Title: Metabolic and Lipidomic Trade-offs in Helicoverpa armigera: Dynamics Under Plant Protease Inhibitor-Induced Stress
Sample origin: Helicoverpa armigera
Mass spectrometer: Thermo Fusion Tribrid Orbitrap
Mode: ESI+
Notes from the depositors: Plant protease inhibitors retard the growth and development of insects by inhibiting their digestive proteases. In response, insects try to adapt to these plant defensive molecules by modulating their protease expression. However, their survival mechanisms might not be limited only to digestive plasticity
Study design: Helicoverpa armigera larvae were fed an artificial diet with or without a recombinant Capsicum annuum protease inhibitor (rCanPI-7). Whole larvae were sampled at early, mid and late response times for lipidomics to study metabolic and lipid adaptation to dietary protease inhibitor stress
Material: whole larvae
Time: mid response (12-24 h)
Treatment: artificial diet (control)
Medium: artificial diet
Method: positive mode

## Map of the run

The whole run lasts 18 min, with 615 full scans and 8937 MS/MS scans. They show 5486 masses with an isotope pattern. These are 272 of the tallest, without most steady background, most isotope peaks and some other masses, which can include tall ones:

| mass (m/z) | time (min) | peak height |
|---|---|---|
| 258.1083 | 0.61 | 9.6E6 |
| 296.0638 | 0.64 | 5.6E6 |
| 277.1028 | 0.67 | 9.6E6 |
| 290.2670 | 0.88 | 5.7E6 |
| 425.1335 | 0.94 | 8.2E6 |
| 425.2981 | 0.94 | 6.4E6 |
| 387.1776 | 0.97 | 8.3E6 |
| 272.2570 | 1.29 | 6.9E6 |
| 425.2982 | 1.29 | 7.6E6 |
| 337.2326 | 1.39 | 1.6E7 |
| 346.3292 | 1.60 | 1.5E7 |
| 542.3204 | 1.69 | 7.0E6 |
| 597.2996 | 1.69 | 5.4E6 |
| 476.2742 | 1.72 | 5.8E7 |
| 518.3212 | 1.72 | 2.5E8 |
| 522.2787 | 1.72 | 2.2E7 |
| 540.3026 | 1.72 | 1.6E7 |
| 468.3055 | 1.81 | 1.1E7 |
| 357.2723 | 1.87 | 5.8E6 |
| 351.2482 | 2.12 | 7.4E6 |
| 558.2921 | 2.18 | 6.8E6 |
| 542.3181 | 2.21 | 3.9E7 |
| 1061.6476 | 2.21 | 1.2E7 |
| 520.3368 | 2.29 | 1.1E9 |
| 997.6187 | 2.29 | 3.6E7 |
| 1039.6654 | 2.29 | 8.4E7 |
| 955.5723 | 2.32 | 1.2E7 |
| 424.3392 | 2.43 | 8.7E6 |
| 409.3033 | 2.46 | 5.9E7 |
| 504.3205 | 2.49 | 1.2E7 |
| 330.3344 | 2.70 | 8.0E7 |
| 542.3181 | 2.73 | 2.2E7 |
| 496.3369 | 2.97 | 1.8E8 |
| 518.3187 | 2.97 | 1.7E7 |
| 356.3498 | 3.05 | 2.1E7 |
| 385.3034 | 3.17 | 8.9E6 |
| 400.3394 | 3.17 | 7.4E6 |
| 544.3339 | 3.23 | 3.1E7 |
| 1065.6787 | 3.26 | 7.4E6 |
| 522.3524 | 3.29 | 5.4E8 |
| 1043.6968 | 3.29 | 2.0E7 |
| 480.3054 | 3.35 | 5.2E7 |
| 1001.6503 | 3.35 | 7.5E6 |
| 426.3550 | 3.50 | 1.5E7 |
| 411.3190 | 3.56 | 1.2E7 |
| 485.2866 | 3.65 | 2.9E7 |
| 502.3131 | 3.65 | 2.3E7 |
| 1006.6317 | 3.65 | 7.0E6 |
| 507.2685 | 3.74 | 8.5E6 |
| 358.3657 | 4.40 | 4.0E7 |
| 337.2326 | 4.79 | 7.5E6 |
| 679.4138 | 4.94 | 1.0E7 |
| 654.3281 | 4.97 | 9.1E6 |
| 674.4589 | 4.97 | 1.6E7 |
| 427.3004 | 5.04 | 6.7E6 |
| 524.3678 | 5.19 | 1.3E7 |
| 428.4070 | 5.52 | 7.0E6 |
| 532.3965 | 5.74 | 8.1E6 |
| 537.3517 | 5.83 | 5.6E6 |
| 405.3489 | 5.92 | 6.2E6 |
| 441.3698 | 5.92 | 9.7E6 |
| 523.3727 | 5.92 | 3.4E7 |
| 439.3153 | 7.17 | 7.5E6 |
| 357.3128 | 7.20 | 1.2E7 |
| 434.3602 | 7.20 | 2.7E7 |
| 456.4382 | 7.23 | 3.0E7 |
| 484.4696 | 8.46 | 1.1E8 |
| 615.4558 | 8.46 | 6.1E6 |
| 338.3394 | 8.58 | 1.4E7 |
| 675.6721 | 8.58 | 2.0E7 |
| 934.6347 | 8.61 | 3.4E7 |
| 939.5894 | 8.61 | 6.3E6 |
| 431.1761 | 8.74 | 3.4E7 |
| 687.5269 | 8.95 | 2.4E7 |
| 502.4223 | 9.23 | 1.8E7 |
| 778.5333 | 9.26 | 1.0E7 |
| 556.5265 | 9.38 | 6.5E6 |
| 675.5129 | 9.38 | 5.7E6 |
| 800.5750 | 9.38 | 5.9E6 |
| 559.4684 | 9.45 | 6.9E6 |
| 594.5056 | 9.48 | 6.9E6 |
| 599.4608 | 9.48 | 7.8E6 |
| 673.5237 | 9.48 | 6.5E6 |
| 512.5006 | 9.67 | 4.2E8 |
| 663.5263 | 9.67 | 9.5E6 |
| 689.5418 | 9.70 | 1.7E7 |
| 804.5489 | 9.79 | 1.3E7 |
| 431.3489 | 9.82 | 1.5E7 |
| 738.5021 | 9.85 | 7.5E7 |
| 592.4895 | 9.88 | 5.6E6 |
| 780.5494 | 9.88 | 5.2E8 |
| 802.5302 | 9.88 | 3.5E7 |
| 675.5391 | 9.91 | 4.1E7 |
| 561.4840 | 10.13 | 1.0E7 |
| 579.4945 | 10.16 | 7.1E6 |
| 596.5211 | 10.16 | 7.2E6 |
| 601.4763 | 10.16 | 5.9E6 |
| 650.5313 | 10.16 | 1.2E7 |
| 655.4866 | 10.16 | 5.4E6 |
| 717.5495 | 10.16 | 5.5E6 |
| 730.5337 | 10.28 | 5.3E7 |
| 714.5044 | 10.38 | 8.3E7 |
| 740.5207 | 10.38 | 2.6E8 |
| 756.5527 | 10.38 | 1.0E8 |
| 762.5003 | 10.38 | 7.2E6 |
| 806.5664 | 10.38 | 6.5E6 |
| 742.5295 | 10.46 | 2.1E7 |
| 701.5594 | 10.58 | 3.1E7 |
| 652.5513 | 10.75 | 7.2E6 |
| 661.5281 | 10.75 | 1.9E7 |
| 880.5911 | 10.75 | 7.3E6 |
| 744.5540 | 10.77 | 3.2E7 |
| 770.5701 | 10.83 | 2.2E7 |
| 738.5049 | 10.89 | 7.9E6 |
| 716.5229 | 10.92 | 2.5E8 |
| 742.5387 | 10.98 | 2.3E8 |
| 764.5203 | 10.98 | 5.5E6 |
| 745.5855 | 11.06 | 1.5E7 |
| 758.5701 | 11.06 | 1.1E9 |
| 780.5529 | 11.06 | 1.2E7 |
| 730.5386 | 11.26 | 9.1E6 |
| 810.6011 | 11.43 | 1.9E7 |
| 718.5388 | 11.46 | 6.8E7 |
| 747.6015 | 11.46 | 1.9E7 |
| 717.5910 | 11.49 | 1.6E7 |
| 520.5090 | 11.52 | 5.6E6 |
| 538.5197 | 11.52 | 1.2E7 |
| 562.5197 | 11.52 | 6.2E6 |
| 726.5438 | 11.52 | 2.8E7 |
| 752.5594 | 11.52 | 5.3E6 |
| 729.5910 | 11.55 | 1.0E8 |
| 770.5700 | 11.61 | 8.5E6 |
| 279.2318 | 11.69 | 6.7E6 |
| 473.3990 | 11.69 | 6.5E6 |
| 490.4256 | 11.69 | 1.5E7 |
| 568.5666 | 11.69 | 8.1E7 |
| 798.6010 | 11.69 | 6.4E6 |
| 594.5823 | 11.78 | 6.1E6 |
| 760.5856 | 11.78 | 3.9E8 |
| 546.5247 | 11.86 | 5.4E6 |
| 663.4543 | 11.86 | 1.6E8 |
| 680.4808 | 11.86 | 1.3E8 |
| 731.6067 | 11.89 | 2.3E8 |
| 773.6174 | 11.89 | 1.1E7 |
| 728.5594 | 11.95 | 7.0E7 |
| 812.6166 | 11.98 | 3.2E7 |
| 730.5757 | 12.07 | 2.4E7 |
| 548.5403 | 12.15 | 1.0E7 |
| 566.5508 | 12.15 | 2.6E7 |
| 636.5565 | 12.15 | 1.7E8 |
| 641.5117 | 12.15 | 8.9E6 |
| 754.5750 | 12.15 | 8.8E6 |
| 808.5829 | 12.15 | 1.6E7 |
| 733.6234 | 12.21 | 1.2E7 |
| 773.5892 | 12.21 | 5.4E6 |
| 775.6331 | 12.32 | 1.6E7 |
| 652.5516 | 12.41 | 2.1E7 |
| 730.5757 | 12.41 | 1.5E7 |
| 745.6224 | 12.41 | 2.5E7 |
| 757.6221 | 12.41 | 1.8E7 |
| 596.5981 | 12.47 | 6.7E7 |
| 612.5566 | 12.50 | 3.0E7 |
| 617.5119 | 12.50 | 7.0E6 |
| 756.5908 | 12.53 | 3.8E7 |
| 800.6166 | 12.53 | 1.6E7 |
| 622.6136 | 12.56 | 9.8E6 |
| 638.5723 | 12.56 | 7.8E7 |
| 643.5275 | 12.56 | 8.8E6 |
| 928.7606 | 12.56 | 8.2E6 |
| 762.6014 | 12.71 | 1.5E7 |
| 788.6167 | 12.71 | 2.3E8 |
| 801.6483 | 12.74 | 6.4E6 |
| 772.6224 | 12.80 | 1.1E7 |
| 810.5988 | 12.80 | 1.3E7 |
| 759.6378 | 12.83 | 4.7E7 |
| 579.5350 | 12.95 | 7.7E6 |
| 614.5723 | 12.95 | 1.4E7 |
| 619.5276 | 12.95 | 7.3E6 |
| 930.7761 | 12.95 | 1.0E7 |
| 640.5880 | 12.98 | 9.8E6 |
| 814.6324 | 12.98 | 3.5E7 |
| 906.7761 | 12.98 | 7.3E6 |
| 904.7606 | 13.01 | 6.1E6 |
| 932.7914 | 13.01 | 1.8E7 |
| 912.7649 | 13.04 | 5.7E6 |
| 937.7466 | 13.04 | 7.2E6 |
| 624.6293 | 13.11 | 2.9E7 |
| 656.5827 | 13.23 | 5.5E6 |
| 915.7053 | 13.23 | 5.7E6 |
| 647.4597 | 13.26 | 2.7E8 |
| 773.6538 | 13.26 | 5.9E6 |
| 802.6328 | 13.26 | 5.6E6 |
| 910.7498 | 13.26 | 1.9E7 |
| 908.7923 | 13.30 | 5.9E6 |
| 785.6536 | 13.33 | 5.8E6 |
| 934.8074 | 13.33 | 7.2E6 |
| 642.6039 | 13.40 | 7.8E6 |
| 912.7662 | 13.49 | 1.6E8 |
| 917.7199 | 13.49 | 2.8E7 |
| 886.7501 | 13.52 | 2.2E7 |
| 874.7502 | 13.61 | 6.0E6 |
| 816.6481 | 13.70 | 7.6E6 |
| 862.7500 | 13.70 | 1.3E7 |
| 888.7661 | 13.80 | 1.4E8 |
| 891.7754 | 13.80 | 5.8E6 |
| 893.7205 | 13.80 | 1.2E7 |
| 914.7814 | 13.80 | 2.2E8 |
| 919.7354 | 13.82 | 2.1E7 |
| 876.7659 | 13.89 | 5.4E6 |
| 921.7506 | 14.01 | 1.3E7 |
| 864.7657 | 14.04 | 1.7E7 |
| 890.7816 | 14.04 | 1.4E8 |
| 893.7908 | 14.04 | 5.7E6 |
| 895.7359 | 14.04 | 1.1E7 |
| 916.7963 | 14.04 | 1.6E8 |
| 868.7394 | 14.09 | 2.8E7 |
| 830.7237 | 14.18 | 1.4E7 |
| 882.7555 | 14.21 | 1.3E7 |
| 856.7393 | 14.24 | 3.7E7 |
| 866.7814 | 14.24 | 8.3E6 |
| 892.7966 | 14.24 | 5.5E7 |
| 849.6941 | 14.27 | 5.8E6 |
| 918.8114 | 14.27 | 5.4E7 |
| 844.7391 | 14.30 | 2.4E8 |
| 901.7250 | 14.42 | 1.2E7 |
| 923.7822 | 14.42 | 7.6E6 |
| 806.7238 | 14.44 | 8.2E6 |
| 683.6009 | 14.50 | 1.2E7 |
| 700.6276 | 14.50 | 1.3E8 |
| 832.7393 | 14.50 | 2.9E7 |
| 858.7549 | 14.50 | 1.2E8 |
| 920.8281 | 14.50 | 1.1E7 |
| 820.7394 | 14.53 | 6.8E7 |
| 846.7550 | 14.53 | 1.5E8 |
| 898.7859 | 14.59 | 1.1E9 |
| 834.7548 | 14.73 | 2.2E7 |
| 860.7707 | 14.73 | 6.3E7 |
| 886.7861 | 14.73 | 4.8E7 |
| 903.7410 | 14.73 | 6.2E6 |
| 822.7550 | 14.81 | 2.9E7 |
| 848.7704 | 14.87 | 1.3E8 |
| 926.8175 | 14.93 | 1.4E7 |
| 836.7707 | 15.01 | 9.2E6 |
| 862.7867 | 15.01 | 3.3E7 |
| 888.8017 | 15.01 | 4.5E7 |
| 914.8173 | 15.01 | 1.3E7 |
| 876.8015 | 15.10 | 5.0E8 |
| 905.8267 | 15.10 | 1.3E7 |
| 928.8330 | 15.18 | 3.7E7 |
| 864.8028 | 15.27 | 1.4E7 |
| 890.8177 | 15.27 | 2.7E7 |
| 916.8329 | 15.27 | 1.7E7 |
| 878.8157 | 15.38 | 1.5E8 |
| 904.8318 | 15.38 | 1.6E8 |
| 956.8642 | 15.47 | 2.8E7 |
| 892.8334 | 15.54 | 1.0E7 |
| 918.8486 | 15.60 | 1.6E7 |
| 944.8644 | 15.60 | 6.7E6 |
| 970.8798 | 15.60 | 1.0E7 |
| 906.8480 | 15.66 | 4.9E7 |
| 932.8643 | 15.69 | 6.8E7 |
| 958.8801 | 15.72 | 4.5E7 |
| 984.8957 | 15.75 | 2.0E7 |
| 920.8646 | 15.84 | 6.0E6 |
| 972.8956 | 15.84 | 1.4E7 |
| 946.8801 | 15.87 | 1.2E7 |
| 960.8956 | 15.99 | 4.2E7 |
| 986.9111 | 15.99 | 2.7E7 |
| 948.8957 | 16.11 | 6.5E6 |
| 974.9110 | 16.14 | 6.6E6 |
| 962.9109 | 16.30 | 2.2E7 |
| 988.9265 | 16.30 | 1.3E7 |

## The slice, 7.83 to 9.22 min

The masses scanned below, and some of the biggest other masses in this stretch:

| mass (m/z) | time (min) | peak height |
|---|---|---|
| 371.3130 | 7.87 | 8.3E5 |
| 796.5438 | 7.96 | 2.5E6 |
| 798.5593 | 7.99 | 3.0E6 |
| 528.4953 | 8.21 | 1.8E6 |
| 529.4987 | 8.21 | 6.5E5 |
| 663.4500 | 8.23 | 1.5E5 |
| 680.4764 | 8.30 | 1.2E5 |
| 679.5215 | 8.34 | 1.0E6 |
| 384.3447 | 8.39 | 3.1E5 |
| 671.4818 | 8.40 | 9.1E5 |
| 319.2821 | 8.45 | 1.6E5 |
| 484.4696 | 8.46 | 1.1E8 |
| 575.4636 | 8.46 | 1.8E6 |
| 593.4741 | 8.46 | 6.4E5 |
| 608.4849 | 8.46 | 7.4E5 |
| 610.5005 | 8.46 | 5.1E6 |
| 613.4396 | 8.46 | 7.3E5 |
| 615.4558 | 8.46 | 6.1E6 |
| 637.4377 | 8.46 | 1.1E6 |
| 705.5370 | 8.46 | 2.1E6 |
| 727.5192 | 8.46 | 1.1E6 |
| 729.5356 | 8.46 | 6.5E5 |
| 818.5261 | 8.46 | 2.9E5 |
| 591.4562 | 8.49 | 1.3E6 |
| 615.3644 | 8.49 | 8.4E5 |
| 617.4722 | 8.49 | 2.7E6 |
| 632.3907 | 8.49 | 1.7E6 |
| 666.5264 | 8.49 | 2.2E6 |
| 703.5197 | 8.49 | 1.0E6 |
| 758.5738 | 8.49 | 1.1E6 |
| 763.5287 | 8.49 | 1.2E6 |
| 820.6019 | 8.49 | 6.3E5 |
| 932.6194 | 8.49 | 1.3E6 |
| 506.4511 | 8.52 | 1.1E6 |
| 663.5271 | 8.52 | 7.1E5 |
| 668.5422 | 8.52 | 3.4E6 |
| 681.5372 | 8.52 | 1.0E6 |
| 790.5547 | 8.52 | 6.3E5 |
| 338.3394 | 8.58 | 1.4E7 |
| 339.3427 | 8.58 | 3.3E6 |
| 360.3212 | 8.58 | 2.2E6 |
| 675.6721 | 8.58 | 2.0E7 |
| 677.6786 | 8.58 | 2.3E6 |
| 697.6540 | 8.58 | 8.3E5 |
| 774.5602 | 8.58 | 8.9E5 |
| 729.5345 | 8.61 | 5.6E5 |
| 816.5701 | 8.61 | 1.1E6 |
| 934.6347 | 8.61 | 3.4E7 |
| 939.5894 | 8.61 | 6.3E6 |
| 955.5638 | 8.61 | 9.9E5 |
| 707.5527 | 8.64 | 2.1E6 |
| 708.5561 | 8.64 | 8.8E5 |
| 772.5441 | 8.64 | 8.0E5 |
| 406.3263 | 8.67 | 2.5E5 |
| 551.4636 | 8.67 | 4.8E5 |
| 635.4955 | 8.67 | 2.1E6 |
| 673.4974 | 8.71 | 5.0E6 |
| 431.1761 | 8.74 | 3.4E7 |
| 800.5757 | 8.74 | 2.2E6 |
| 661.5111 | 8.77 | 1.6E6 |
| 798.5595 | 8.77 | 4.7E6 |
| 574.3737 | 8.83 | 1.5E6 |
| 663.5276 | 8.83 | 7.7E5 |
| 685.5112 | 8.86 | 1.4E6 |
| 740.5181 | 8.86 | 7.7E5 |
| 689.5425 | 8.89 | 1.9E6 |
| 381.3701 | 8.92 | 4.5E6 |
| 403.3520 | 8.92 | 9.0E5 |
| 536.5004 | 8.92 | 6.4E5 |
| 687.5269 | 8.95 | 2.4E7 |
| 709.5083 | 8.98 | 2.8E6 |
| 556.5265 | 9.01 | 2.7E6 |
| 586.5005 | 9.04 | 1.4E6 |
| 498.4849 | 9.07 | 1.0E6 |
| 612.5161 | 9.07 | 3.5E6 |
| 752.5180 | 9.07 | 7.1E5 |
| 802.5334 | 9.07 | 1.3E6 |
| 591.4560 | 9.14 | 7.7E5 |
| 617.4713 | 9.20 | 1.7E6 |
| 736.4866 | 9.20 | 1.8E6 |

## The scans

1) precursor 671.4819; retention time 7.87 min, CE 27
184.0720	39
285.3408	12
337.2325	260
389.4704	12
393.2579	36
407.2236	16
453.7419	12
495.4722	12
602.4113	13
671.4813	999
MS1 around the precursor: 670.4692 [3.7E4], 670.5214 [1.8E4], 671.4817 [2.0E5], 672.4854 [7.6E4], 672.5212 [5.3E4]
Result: Ion formula probably C39H68NaO7+.
Peak formulas, by exact mass: m/z 671.4813 precursor; m/z 495.4722 C32H63O3+; m/z 393.2579 C21H38NaO5+; m/z 337.2325 C18H34NaO4+

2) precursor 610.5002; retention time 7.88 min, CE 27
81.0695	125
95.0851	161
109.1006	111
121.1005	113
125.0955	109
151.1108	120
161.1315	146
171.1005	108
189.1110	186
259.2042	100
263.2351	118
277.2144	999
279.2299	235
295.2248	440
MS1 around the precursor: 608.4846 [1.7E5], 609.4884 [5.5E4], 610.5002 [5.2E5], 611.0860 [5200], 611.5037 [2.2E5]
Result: Likely formula C36H64O6 ([M+NH4]+, ion C36H68NO6+).
Peak formulas, by exact mass: m/z 295.2248 C18H31O3+; m/z 279.2299 C18H31O2+; m/z 277.2144 C18H29O2+; m/z 263.2351 C18H31O+; m/z 259.2042 C18H27O+; m/z 189.1110 C9H17O4+; m/z 171.1005 C9H15O3+; m/z 161.1315 C12H17+; m/z 151.1108 C10H15O+; m/z 125.0955 C8H13O+; m/z 121.1005 C9H13+; m/z 109.1006 C8H13+; m/z 95.0851 C7H11+; m/z 81.0695 C6H9+

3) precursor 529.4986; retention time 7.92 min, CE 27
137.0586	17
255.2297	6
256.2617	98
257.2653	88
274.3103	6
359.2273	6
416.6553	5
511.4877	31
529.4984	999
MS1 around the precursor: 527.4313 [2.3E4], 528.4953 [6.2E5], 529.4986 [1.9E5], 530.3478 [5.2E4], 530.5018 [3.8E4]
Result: Ion formula probably C32H66NO4+. What was isolated is the M+1 isotope of that ion.

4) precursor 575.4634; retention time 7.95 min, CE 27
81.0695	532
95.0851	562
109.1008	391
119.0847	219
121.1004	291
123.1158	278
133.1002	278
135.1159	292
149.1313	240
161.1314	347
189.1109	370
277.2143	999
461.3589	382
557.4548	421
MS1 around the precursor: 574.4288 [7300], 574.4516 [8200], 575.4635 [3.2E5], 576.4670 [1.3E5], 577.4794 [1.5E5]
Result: Elutes with scan 2, and together they fit one molecule, C36H64O6, as [M+NH4]+ there and [M+H-H2O]+ here. The ion is then C36H63O5+.
Peak formulas, by exact mass: m/z 557.4548 C36H61O4+ loss of H2O; m/z 461.3589 C29H49O4+; m/z 277.2143 C18H29O2+; m/z 189.1109 C9H17O4+; m/z 161.1314 C12H17+; m/z 149.1313 C11H17+; m/z 135.1159 C10H15+; m/z 133.1002 C10H13+; m/z 123.1158 C9H15+; m/z 121.1004 C9H13+; m/z 119.0847 C9H11+; m/z 109.1008 C8H13+; m/z 95.0851 C7H11+; m/z 81.0695 C6H9+

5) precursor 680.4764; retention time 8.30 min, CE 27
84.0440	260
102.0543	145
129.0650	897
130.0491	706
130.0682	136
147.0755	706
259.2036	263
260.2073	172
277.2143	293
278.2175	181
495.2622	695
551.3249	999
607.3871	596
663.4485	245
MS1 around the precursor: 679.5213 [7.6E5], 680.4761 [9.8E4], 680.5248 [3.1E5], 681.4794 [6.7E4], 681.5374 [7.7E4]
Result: Ion formula probably C42H67NO4P+. This ion alone may not settle the call. The spectrum may be mixed.

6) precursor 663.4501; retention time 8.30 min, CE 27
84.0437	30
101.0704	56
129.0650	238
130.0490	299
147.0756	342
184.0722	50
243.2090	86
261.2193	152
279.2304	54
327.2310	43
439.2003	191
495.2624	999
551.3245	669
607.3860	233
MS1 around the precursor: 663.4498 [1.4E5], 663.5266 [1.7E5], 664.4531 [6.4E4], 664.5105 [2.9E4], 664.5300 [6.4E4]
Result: [M+H]+ of C42H63O4P; a weak lead is Tris(2,4-di-tert-butylphenyl)phosphate, CC(C)(C)c1ccc(OP(=O)(Oc2ccc(C(C)(C)C)cc2C(C)(C)C)Oc2ccc(C(C)(C)C)cc2C(C)(C)C)c(C(C)(C)C)c1 or something close to it. The spectrum may be mixed.
Peak formulas, by exact mass: m/z 607.3860 C38H56O4P+ loss of C4H8; m/z 551.3245 C34H48O4P+; m/z 495.2624 C30H40O4P+; m/z 439.2003 C26H32O4P+; m/z 261.2193 C18H29O+; m/z 243.2090 C18H27+
Structure candidates for C42H63O4P [M+H]+, most likely first: 37% Tris(2,4-di-tert-butylphenyl)phosphate, CC(C)(C)c1ccc(OP(=O)(Oc2ccc(C(C)(C)C)cc2C(C)(C)C)Oc2ccc(C(C)(C)C)cc2C(C)(C)C)c(C(C)(C)C)c1; 4% tris(3,5-ditert-butylphenyl) phosphate, CC(C)(C)c1cc(OP(=O)(Oc2cc(C(C)(C)C)cc(C(C)(C)C)c2)Oc2cc(C(C)(C)C)cc(C(C)(C)C)c2)cc(C(C)(C)C)c1; 59% none of these

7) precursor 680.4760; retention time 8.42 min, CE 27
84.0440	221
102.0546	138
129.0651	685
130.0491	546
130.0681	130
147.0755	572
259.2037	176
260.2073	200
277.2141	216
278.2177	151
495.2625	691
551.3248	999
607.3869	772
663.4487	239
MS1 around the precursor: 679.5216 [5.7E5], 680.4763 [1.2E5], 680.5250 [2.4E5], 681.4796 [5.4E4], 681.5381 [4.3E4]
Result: Composition C42H67NO4P+; not identified further. This ion alone may not settle the call.
Peak formulas, by exact mass: m/z 663.4487 C42H64O4P+ loss of NH3; m/z 607.3869 C38H56O4P+ loss of C4H11N; m/z 551.3248 C34H48O4P+; m/z 495.2625 C30H40O4P+; m/z 259.2037 C18H27O+

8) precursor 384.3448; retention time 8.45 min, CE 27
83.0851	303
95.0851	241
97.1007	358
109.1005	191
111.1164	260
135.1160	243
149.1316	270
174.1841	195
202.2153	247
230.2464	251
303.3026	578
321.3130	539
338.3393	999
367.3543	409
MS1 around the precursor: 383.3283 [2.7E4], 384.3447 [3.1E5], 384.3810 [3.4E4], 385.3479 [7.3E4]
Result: Likely formula C23H45NO3 ([M+H]+, ion C23H46NO3+).
Peak formulas, by exact mass: m/z 338.3393 C22H44NO+ loss of CH2O2; m/z 321.3130 C22H41O+ loss of CH5NO2; m/z 303.3026 C22H39+; m/z 230.2464 C14H32NO+; m/z 202.2153 C12H28NO+; m/z 174.1841 C10H24NO+; m/z 149.1316 C11H17+; m/z 135.1160 C10H15+; m/z 111.1164 C8H15+; m/z 109.1005 C8H13+; m/z 97.1007 C7H13+; m/z 95.0851 C7H11+; m/z 83.0851 C6H11+
Structure candidates for C23H45NO3 [M+H]+, most likely first: 14% 23-amino-23-oxotricosanoic acid, NC(=O)CCCCCCCCCCCCCCCCCCCCCC(=O)O; 86% none of these

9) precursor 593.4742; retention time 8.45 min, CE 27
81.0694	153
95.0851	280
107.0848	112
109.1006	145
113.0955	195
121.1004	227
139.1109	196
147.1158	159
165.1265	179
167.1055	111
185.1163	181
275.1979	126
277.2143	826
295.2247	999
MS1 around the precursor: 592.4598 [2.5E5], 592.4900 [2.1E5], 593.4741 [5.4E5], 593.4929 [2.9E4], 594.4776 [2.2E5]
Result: This mass peaks at the same time as that of scan 2, and together they fit one molecule, C36H64O6, as [M+NH4]+ there and [M+H]+ here. Without that clue: By mass alone: 147.1158 C11H15+, 121.1004 C9H13+, 109.1006 C8H13+, 107.0848 C8H11+, 95.0851 C7H11+, 81.0694 C6H9+. Ranked ion formulas (unconfirmed): C36H65O6+, score 0.27; C31H65N2O8+, score 0.08.

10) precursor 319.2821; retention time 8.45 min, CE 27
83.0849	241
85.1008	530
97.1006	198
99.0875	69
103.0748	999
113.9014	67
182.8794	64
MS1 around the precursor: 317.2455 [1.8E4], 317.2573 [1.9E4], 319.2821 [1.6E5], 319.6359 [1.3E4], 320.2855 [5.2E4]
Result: Likely formula C18H38O4 ([M+H]+, ion C18H39O4+). Class: Organooxygen compounds.
Peak formulas, by exact mass: m/z 103.0748 C5H11O2+; m/z 97.1006 C7H13+; m/z 85.1008 C6H13+; m/z 83.0849 C6H11+
Structure candidates for C18H38O4 [M+H]+, most likely first: 11% 1-[2-[2-(2-methoxyethoxy)ethoxy]ethoxy]undecane, CCCCCCCCCCCOCCOCCOCCOC; 89% none of these

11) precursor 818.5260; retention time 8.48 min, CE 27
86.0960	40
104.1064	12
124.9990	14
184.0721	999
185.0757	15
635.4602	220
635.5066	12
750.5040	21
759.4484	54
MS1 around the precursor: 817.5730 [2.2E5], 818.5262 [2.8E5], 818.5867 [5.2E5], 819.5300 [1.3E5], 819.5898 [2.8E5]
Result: Lipid PC 38:8;O (C46H76NO9P, [M+H]+); chains and positions are not fixed.
Peak formulas, by exact mass: m/z 184.0721 C5H15NO4P+

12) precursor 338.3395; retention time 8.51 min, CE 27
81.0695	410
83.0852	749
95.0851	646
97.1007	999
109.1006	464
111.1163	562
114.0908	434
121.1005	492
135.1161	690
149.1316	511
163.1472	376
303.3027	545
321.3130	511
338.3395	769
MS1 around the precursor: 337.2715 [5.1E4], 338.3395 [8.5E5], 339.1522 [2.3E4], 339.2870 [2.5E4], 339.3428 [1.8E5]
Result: Composition C22H44NO+; not identified further. Class: Fatty Acyls. Possibly formed in the source.
Peak formulas, by exact mass: m/z 338.3395 precursor; m/z 321.3130 C22H41O+ loss of NH3; m/z 303.3027 C22H39+ loss of H2O + NH3; m/z 163.1472 C12H19+; m/z 149.1316 C11H17+; m/z 135.1161 C10H15+; m/z 121.1005 C9H13+; m/z 114.0908 C6H12NO+; m/z 111.1163 C8H15+; m/z 109.1006 C8H13+; m/z 97.1007 C7H13+; m/z 95.0851 C7H11+; m/z 83.0852 C6H11+; m/z 81.0695 C6H9+

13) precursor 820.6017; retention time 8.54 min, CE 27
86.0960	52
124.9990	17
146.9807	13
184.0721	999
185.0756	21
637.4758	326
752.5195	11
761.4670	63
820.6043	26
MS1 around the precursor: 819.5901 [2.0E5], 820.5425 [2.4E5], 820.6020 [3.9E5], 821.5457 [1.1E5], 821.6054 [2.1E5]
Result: A weak lead: PC 36:2;O2, C44H84NO10P, [M+H]+. What was isolated is the M+2 isotope of that ion.

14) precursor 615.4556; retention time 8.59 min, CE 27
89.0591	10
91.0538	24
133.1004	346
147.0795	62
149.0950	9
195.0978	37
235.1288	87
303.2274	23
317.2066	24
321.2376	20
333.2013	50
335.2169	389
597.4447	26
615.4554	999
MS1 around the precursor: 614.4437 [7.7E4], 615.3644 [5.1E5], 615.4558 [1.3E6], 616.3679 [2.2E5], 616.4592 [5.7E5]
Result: This mass peaks at the same time as that of scan 2, and the two masses fit one molecule, C36H64O6, as [M+NH4]+ there and [M+Na]+ here. So this ion is probably C36H64NaO6+.
Peak formulas, by exact mass: m/z 615.4554 precursor; m/z 597.4447 C36H62NaO5+ loss of H2O; m/z 335.2169 C18H32NaO4+; m/z 333.2013 C18H30NaO4+; m/z 321.2376 C18H34NaO3+; m/z 317.2066 C18H30NaO3+; m/z 303.2274 C18H32NaO2+; m/z 235.1288 C12H20NaO3+; m/z 195.0978 C9H16NaO3+; m/z 147.0795 C10H11O+; m/z 133.1004 C10H13+; m/z 91.0538 C7H7+
Structure candidates for C36H64O6 [M+Na]+, most likely first: 7% CCCCCCCCC=CCCCCCCC(OC(=O)CCCCCCCC=CCCCCCCCC(=O)O)C(=O)O; 4% 12-(12-hydroxy-2-oxooctadec-9-enoyl)oxyoctadec-9-enoic acid, CCCCCCC(O)CC=CCCCCCCC(=O)C(=O)OC(CC=CCCCCCCCC(=O)O)CCCCCC; 89% none of these

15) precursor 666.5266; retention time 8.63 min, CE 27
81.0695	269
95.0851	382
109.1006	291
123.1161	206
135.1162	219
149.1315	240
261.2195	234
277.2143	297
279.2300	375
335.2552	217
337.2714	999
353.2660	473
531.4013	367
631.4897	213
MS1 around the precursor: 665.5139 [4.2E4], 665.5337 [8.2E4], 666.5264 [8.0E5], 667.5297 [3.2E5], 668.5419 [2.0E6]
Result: Ion formula probably C39H72NO7+.
Peak formulas, by exact mass: m/z 631.4897 C39H67O6+ loss of H2O + NH3; m/z 353.2660 C21H37O4+; m/z 337.2714 C21H37O3+; m/z 335.2552 C21H35O3+; m/z 279.2300 C18H31O2+; m/z 277.2143 C18H29O2+; m/z 261.2195 C18H29O+; m/z 149.1315 C11H17+; m/z 135.1162 C10H15+; m/z 123.1161 C9H15+; m/z 109.1006 C8H13+; m/z 95.0851 C7H11+; m/z 81.0695 C6H9+

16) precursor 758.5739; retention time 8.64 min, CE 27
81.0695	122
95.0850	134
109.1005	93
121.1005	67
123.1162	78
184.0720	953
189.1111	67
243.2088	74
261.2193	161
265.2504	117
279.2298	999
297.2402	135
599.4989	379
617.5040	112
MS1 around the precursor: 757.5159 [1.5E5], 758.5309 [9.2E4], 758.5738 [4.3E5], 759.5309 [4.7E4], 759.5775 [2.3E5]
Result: [M+H]+ of PC 34:2, C42H80NO8P (rule-based lipid annotation).
Peak formulas, by exact mass: m/z 617.5040 C39H70O3P+; m/z 599.4989 C39H67O4+; m/z 297.2402 C18H33O3+; m/z 279.2298 C18H31O2+; m/z 265.2504 C18H33O+; m/z 261.2193 C18H29O+; m/z 243.2088 C18H27+; m/z 189.1111 C9H17O4+; m/z 184.0720 C5H15NO4P+; m/z 123.1162 C9H15+; m/z 121.1005 C9H13+; m/z 109.1005 C8H13+; m/z 95.0850 C7H11+; m/z 81.0695 C6H9+

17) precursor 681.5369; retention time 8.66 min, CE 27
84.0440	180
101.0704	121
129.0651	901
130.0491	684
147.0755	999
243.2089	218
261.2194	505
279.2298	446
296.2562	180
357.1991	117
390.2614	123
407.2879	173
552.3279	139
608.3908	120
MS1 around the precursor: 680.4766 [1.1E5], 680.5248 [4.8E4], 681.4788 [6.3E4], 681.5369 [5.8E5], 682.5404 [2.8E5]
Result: Ion formula probably C39H73N2O7+. Class: Carboxylic acids and derivatives.
Peak formulas, by exact mass: m/z 407.2879 C23H39N2O4+; m/z 357.1991 C17H29N2O6+; m/z 296.2562 C18H34NO2+; m/z 279.2298 C18H31O2+; m/z 261.2194 C18H29O+; m/z 243.2089 C18H27+; m/z 147.0755 C5H11N2O3+; m/z 130.0491 C5H8NO3+; m/z 129.0651 C5H9N2O2+; m/z 101.0704 C4H9N2O+; m/z 84.0440 C4H6NO+

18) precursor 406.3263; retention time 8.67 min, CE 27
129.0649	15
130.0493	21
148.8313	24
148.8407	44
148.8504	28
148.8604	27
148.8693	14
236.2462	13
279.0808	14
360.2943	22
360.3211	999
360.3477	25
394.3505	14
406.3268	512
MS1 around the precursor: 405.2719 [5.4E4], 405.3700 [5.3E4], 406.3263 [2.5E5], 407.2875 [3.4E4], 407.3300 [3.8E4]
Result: Ion formula probably C23H45NNaO3+. This scan alone may not settle the call.
Peak formulas, by exact mass: m/z 406.3268 precursor; m/z 360.3211 C22H43NNaO+ loss of CH2O2
Structure candidates for C23H45NO3 [M+Na]+, most likely first: 17% Serinolamide A, CCCCCCCCCCCCCC=CCCC(=O)N(C)C(CO)COC; 83% none of these

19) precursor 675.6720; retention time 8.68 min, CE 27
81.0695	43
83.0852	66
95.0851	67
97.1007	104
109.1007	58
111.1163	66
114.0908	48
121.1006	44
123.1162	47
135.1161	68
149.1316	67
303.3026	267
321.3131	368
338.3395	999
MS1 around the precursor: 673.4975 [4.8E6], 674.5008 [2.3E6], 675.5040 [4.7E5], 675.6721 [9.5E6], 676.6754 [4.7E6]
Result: Comes out with scan 12, and the two masses fit one molecule, C22H43NO, as [M+H]+ there and [2M+H]+ here. The ion is then C44H87N2O2+.
Peak formulas, by exact mass: m/z 338.3395 C22H44NO+; m/z 321.3131 C22H41O+; m/z 303.3026 C22H39+; m/z 149.1316 C11H17+; m/z 135.1161 C10H15+; m/z 123.1162 C9H15+; m/z 121.1006 C9H13+; m/z 114.0908 C6H12NO+; m/z 111.1163 C8H15+; m/z 109.1007 C8H13+; m/z 97.1007 C7H13+; m/z 95.0851 C7H11+; m/z 83.0852 C6H11+; m/z 81.0695 C6H9+

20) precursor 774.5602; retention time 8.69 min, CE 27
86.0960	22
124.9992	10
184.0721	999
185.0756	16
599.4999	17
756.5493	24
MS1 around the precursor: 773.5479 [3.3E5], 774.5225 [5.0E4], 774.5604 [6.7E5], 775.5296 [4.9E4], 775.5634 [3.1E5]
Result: Likely formula C42H80NO9P ([M+H]+, ion C42H81NO9P+).
Peak formulas, by exact mass: m/z 184.0721 C5H15NO4P+

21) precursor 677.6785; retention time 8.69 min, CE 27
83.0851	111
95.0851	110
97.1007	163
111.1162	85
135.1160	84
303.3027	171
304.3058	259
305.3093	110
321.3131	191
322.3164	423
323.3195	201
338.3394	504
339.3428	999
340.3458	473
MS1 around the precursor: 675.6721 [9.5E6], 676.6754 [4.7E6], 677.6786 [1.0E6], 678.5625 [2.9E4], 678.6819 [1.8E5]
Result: Ion formula probably C44H87N2O2+. What was isolated is the M+2 isotope of that ion.

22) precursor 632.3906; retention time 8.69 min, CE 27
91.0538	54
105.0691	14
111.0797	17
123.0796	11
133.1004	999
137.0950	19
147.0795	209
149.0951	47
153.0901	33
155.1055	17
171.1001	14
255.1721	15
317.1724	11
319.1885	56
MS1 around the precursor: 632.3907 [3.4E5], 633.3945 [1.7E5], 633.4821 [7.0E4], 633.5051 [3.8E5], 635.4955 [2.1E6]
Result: By mass alone: 133.1004 C10H13+, 91.0538 C7H7+. Ranked ion formulas (unconfirmed): C34H54N3O8+, score 0.34; C32H59NO9P+, score 0.27.

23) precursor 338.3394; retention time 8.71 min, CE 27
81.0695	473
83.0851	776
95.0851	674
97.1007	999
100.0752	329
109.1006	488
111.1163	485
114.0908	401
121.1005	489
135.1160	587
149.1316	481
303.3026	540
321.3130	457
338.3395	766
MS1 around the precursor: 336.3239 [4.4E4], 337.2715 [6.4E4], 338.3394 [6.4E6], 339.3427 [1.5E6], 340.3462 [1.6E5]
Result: Composition C22H44NO+; not identified further. Class: Fatty Acyls. Possibly formed in the source.
Peak formulas, by exact mass: m/z 338.3395 precursor; m/z 321.3130 C22H41O+ loss of NH3; m/z 303.3026 C22H39+ loss of H2O + NH3; m/z 149.1316 C11H17+; m/z 135.1160 C10H15+; m/z 121.1005 C9H13+; m/z 114.0908 C6H12NO+; m/z 111.1163 C8H15+; m/z 109.1006 C8H13+; m/z 100.0752 C5H10NO+; m/z 97.1007 C7H13+; m/z 95.0851 C7H11+; m/z 83.0851 C6H11+; m/z 81.0695 C6H9+

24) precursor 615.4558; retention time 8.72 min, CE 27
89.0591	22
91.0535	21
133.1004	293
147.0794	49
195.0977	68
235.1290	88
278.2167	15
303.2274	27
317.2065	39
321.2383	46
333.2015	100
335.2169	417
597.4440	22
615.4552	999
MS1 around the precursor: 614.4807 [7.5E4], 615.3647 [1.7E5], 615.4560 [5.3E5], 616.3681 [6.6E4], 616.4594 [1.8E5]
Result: This mass peaks at the same time as that of scan 2, and the two masses fit one molecule, C36H64O6, as [M+NH4]+ there and [M+Na]+ here. The ion is then C36H64NaO6+.
Peak formulas, by exact mass: m/z 615.4552 precursor; m/z 597.4440 C36H62NaO5+ loss of H2O; m/z 335.2169 C18H32NaO4+; m/z 333.2015 C18H30NaO4+; m/z 317.2065 C18H30NaO3+; m/z 303.2274 C18H32NaO2+; m/z 235.1290 C12H20NaO3+; m/z 195.0977 C9H16NaO3+; m/z 147.0794 C10H11O+; m/z 133.1004 C10H13+; m/z 91.0535 C7H7+
Structure candidates for C36H64O6 [M+Na]+, most likely first: 7% CCCCCCCCC=CCCCCCCC(OC(=O)CCCCCCCC=CCCCCCCCC(=O)O)C(=O)O; 4% 12-(12-hydroxy-2-oxooctadec-9-enoyl)oxyoctadec-9-enoic acid, CCCCCCC(O)CC=CCCCCCCC(=O)C(=O)OC(CC=CCCCCCCCC(=O)O)CCCCCC; 89% none of these

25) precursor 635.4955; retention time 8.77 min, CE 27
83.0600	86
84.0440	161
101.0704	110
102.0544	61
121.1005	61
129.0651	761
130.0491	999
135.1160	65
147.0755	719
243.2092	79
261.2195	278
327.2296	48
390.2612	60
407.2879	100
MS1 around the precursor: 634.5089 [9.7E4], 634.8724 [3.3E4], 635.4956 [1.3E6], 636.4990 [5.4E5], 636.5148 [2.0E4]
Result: Likely formula C37H66N2O6 ([M+H]+, ion C37H67N2O6+).
Peak formulas, by exact mass: m/z 407.2879 C23H39N2O4+; m/z 390.2612 C23H36NO4+; m/z 327.2296 C22H31O2+; m/z 261.2195 C18H29O+; m/z 243.2092 C18H27+; m/z 147.0755 C5H11N2O3+; m/z 135.1160 C10H15+; m/z 130.0491 C5H8NO3+; m/z 129.0651 C5H9N2O2+; m/z 121.1005 C9H13+; m/z 102.0544 C4H8NO2+; m/z 101.0704 C4H9N2O+; m/z 84.0440 C4H6NO+; m/z 83.0600 C4H7N2+
Structure candidates for C37H66N2O6 [M+H]+, most likely first: 17% CCCCCC=CCC=CC(CCCCCCC(=O)NC(CCC(N)=O)C(=O)O)OC(=O)CCCCCCCCCCCCC (in silico); 5% CCC=CCC=CC(CCCCCCCCCC(=O)NC(CCC(N)=O)C(=O)O)OC(=O)CCCCCCCCCCCCC (in silico); 78% none of these

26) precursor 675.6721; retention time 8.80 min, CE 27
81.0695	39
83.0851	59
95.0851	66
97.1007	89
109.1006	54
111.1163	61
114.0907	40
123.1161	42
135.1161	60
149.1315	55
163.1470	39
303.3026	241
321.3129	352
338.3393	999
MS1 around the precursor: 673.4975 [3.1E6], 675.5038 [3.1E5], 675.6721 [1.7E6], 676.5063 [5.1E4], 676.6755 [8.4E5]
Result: This mass peaks at the same time as that of scan 12, and together they fit one molecule, C22H43NO, as [M+H]+ there and [2M+H]+ here. The ion is then C44H87N2O2+.
Peak formulas, by exact mass: m/z 338.3393 C22H44NO+; m/z 321.3129 C22H41O+; m/z 303.3026 C22H39+; m/z 149.1315 C11H17+; m/z 135.1161 C10H15+; m/z 123.1161 C9H15+; m/z 114.0907 C6H12NO+; m/z 111.1163 C8H15+; m/z 109.1006 C8H13+; m/z 97.1007 C7H13+; m/z 95.0851 C7H11+; m/z 83.0851 C6H11+

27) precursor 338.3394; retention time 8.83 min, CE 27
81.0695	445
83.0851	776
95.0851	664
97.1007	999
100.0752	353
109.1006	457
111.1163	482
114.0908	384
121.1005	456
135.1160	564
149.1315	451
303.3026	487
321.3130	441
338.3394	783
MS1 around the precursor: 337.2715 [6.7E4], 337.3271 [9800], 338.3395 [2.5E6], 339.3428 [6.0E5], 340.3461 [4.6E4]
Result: Composition C22H44NO+; not identified further. Class: Fatty Acyls. Possibly formed in the source.
Peak formulas, by exact mass: m/z 338.3394 precursor; m/z 321.3130 C22H41O+ loss of NH3; m/z 303.3026 C22H39+ loss of H2O + NH3; m/z 149.1315 C11H17+; m/z 135.1160 C10H15+; m/z 121.1005 C9H13+; m/z 114.0908 C6H12NO+; m/z 111.1163 C8H15+; m/z 109.1006 C8H13+; m/z 100.0752 C5H10NO+; m/z 97.1007 C7H13+; m/z 95.0851 C7H11+; m/z 83.0851 C6H11+; m/z 81.0695 C6H9+

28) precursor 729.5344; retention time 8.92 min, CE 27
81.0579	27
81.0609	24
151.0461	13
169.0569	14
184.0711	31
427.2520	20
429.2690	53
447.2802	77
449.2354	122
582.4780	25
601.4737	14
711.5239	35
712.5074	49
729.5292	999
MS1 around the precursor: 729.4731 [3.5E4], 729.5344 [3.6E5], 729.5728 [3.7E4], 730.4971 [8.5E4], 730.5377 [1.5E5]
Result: Likely formula C41H74N2O7 ([M+Na]+, ion C41H74N2NaO7+). Class: Carboxylic acids and derivatives.
Peak formulas, by exact mass: m/z 729.5292 precursor; m/z 712.5074 C41H71NNaO7+ loss of NH3; m/z 711.5239 C41H72N2NaO6+ loss of H2O; m/z 449.2354 C22H36NNaO7+•; m/z 429.2690 C23H38N2NaO4+; m/z 184.0711 C10H11NNaO+; m/z 169.0569 C5H10N2NaO3+; m/z 151.0461 C5H8N2NaO2+

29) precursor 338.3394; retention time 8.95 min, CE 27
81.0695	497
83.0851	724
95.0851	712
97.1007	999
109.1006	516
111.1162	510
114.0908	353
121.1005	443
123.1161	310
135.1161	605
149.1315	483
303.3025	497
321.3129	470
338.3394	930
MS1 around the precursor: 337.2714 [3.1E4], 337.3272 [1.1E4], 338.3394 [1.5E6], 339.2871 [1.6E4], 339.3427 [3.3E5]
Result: Composition C22H44NO+; not identified further. Class: Fatty Acyls. Possibly formed in the source.
Peak formulas, by exact mass: m/z 338.3394 precursor; m/z 321.3129 C22H41O+ loss of NH3; m/z 303.3025 C22H39+ loss of H2O + NH3; m/z 149.1315 C11H17+; m/z 135.1161 C10H15+; m/z 123.1161 C9H15+; m/z 121.1005 C9H13+; m/z 114.0908 C6H12NO+; m/z 111.1162 C8H15+; m/z 109.1006 C8H13+; m/z 97.1007 C7H13+; m/z 95.0851 C7H11+; m/z 83.0851 C6H11+; m/z 81.0695 C6H9+

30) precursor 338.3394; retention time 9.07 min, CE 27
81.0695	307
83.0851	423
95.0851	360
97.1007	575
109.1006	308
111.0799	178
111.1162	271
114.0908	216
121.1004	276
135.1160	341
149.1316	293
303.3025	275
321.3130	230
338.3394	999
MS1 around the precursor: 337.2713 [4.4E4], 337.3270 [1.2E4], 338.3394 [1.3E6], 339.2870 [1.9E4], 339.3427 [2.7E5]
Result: Composition C22H44NO+; not identified further. Class: Fatty Acyls.
Peak formulas, by exact mass: m/z 338.3394 precursor; m/z 321.3130 C22H41O+ loss of NH3; m/z 303.3025 C22H39+ loss of H2O + NH3; m/z 149.1316 C11H17+; m/z 135.1160 C10H15+; m/z 121.1004 C9H13+; m/z 114.0908 C6H12NO+; m/z 111.1162 C8H15+; m/z 111.0799 C7H11O+; m/z 109.1006 C8H13+; m/z 97.1007 C7H13+; m/z 95.0851 C7H11+; m/z 83.0851 C6H11+; m/z 81.0695 C6H9+

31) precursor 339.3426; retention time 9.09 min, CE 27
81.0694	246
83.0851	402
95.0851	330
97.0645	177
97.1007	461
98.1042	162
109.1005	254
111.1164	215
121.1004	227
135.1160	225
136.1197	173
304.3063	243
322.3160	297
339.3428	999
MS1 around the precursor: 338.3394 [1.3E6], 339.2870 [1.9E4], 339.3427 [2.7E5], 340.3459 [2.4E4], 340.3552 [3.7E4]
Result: A weak lead: FA 22:1 amide, C22H43NO, [M+H]+. What was isolated is the M+1 isotope of that ion.

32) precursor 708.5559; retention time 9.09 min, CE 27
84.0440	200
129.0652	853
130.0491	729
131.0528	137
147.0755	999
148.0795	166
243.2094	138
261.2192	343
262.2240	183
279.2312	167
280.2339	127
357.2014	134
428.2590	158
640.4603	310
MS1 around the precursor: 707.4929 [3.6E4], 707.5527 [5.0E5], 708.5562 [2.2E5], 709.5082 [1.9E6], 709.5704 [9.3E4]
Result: By mass alone: 130.0491 C5H8NO3+, 84.0440 C4H6NO+.

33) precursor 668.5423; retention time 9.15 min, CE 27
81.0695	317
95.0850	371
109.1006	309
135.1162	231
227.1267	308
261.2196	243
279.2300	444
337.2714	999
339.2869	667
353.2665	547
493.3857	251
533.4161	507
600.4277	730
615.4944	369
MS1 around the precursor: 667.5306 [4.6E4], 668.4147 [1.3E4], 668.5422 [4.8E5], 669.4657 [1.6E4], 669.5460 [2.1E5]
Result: Ion formula probably C39H74NO7+.
Peak formulas, by exact mass: m/z 615.4944 C39H67O5+ loss of 2 H2O + NH3; m/z 493.3857 C30H53O5+; m/z 353.2665 C21H37O4+; m/z 339.2869 C21H39O3+; m/z 337.2714 C21H37O3+; m/z 279.2300 C18H31O2+; m/z 261.2196 C18H29O+; m/z 227.1267 C12H19O4+; m/z 135.1162 C10H15+; m/z 109.1006 C8H13+; m/z 95.0850 C7H11+; m/z 81.0695 C6H9+

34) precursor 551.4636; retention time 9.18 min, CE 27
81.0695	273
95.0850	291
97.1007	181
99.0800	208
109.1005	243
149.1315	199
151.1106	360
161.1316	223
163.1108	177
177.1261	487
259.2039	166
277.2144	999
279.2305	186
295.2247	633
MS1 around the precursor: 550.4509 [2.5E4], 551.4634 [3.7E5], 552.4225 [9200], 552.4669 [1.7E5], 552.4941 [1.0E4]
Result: Ion formula probably C34H63O5+.
Peak formulas, by exact mass: m/z 295.2247 C18H31O3+; m/z 279.2305 C18H31O2+; m/z 277.2144 C18H29O2+; m/z 259.2039 C18H27O+; m/z 177.1261 C12H17O+; m/z 163.1108 C11H15O+; m/z 161.1316 C12H17+; m/z 151.1106 C10H15O+; m/z 149.1315 C11H17+; m/z 109.1005 C8H13+; m/z 99.0800 C6H11O+; m/z 97.1007 C7H13+; m/z 95.0850 C7H11+; m/z 81.0695 C6H9+

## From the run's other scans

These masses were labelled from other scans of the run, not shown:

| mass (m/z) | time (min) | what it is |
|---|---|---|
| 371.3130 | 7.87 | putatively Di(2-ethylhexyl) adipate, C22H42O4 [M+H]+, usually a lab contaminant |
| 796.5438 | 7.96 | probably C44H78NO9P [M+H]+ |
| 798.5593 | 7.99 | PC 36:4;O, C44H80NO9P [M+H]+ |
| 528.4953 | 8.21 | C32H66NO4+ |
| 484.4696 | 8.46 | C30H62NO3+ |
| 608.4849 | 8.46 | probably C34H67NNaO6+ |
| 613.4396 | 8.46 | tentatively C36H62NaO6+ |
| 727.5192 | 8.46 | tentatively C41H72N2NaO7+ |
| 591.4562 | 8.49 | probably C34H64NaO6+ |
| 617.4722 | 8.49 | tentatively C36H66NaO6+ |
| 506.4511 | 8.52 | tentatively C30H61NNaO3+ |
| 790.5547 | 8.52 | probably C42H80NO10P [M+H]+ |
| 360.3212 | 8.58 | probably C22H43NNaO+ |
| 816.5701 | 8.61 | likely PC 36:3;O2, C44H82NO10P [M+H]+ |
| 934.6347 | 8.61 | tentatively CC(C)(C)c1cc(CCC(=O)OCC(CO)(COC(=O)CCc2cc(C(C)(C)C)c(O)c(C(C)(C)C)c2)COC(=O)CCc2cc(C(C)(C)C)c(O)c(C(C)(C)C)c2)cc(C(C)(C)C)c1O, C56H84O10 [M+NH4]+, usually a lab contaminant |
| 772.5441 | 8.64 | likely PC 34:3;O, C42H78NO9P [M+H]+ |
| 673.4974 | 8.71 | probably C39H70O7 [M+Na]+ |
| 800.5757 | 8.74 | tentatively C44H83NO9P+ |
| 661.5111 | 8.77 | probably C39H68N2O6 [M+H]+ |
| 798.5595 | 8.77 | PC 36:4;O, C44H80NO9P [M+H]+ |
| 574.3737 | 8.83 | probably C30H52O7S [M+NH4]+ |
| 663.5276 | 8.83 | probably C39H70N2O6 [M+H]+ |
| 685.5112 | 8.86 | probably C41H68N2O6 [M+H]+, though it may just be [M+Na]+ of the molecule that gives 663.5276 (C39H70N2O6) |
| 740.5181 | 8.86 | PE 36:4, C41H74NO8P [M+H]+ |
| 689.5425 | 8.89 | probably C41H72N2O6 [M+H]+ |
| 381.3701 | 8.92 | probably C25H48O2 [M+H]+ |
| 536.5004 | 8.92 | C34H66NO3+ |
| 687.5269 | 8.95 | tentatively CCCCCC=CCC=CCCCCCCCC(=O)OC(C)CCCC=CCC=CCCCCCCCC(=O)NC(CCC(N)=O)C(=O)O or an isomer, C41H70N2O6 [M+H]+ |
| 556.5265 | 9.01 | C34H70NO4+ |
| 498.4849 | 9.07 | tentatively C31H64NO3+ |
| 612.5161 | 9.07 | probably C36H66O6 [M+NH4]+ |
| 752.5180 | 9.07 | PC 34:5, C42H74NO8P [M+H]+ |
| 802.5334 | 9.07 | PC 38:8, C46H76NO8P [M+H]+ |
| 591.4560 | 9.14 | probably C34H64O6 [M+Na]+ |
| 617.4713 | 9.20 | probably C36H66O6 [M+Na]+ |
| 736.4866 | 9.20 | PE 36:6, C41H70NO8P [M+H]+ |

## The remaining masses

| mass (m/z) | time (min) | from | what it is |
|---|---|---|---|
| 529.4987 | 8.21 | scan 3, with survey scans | probably an isotope peak of 528.4953 |
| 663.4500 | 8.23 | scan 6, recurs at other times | tentatively Tris(2,4-di-tert-butylphenyl)phosphate or an isomer, C42H63O4P [M+H]+ (the spectrum may be mixed), usually a lab contaminant (perhaps background, or a peak's tail) |
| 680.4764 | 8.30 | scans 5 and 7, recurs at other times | tentatively C42H67NO4P+ (the spectrum may be mixed) (perhaps background, or a peak's tail) |
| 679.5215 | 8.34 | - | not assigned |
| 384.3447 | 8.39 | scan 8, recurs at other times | probably C23H45NO3 [M+H]+ (perhaps background, or a peak's tail) |
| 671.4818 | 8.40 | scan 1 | tentatively C39H68NaO7+ |
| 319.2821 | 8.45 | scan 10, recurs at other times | probably C18H38O4 [M+H]+ (perhaps background, or a peak's tail) |
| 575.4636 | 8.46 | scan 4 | tentatively C36H63O5+ |
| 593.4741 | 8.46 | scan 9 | not assigned |
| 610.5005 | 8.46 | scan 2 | probably C36H64O6 [M+NH4]+ |
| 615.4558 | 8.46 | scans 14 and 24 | probably C36H64O6 [M+Na]+ |
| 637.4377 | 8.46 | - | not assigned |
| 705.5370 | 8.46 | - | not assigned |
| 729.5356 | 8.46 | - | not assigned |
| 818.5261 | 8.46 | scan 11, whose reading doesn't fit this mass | not assigned |
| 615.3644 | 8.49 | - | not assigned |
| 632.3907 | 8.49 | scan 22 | not assigned |
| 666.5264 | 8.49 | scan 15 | tentatively C39H72NO7+ |
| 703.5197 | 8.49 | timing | probably [M+Na]+ of the molecule that gives 681.5372 (tentatively C39H72N2O7) |
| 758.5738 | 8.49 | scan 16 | PC 34:2, C42H80NO8P [M+H]+ |
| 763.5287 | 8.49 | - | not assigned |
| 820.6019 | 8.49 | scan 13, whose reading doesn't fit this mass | not assigned |
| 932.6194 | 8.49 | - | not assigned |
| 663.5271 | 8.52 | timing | probably [M+H-H2O]+ of the molecule that gives 681.5372 (tentatively C39H72N2O7) |
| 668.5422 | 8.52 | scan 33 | tentatively C39H74NO7+ |
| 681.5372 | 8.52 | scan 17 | tentatively C39H73N2O7+, which with 703.5197 and 663.5271 fits [M+H]+ of C39H72N2O7 |
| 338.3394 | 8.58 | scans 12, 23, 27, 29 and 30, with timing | C22H44NO+, probably an in-source fragment of the molecule that gives 675.6721 (C44H87N2O2+) |
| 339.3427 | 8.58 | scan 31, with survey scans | probably an isotope peak of 338.3394 |
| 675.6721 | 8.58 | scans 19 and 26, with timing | probably [2M+H]+ of the molecule that gives 360.3212 (C22H43NO) |
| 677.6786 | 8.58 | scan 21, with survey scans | probably an isotope peak of 675.6721 |
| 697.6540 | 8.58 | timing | probably [2M+Na]+ of the molecule that gives 360.3212 (C22H43NO) |
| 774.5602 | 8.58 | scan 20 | probably C42H80NO9P [M+H]+ |
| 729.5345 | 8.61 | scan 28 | probably C41H74N2O7 [M+Na]+ |
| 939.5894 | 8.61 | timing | probably [M+Na]+ of the molecule that gives 934.6347 (C56H84O10), usually a lab contaminant |
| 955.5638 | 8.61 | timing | probably [M+K]+ of the molecule that gives 934.6347 (C56H84O10), usually a lab contaminant |
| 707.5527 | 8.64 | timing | probably [M+H]+ of the molecule that gives 729.5345 (C41H74N2O7) |
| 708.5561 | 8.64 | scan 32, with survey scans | probably an isotope peak of 707.5527 |
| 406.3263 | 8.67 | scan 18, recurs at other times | tentatively C23H45NNaO3+ (perhaps background, or a peak's tail) |
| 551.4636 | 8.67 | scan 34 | tentatively C34H63O5+ |
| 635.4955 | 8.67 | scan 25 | probably C37H66N2O6 [M+H]+ |
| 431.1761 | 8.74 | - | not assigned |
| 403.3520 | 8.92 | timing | probably [M+Na]+ of the molecule that gives 381.3701 (C25H48O2) |
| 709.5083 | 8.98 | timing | probably [M+Na]+ of the molecule that gives 687.5269 (C41H70N2O6) |
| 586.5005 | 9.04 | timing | probably [M+NH4]+ of the molecule that gives 591.4560 (C34H64O6) |

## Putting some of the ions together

- At 8.52 min, 3 masses probably come from one molecule, C39H72N2O7: 681.5372 [M+H]+, 703.5197 [M+Na]+ and 663.5271 [M+H-H2O]+.
- At 8.58 min, 3 masses probably come from one molecule, C22H43NO: 360.3212 [M+Na]+, 675.6721 [2M+H]+ and 697.6540 [2M+Na]+.
- At 8.61 min, 3 masses probably come from one molecule, tentatively CC(C)(C)c1cc(CCC(=O)OCC(CO)(COC(=O)CCc2cc(C(C)(C)C)c(O)c(C(C)(C)C)c2)COC(=O)CCc2cc(C(C)(C)C)c(O)c(C(C)(C)C)c2)cc(C(C)(C)C)c1O (C56H84O10), usually a lab contaminant: 934.6347 [M+NH4]+, 939.5894 [M+Na]+ and 955.5638 [M+K]+.
- At 8.61 min, 2 masses probably come from one molecule, C41H74N2O7: 729.5345 [M+Na]+ and 707.5527 [M+H]+.
- At 8.92 min, 2 masses probably come from one molecule, C25H48O2: 381.3701 [M+H]+ and 403.3520 [M+Na]+.
- At 8.95 min, 2 masses probably come from one molecule, tentatively CCCCCC=CCC=CCCCCCCCC(=O)OC(C)CCCC=CCC=CCCCCCCCC(=O)NC(CCC(N)=O)C(=O)O or an isomer (C41H70N2O6): 687.5269 [M+H]+ and 709.5083 [M+Na]+.
- At 9.14 min, 2 masses probably come from one molecule, C34H64O6: 591.4560 [M+Na]+ and 586.5005 [M+NH4]+.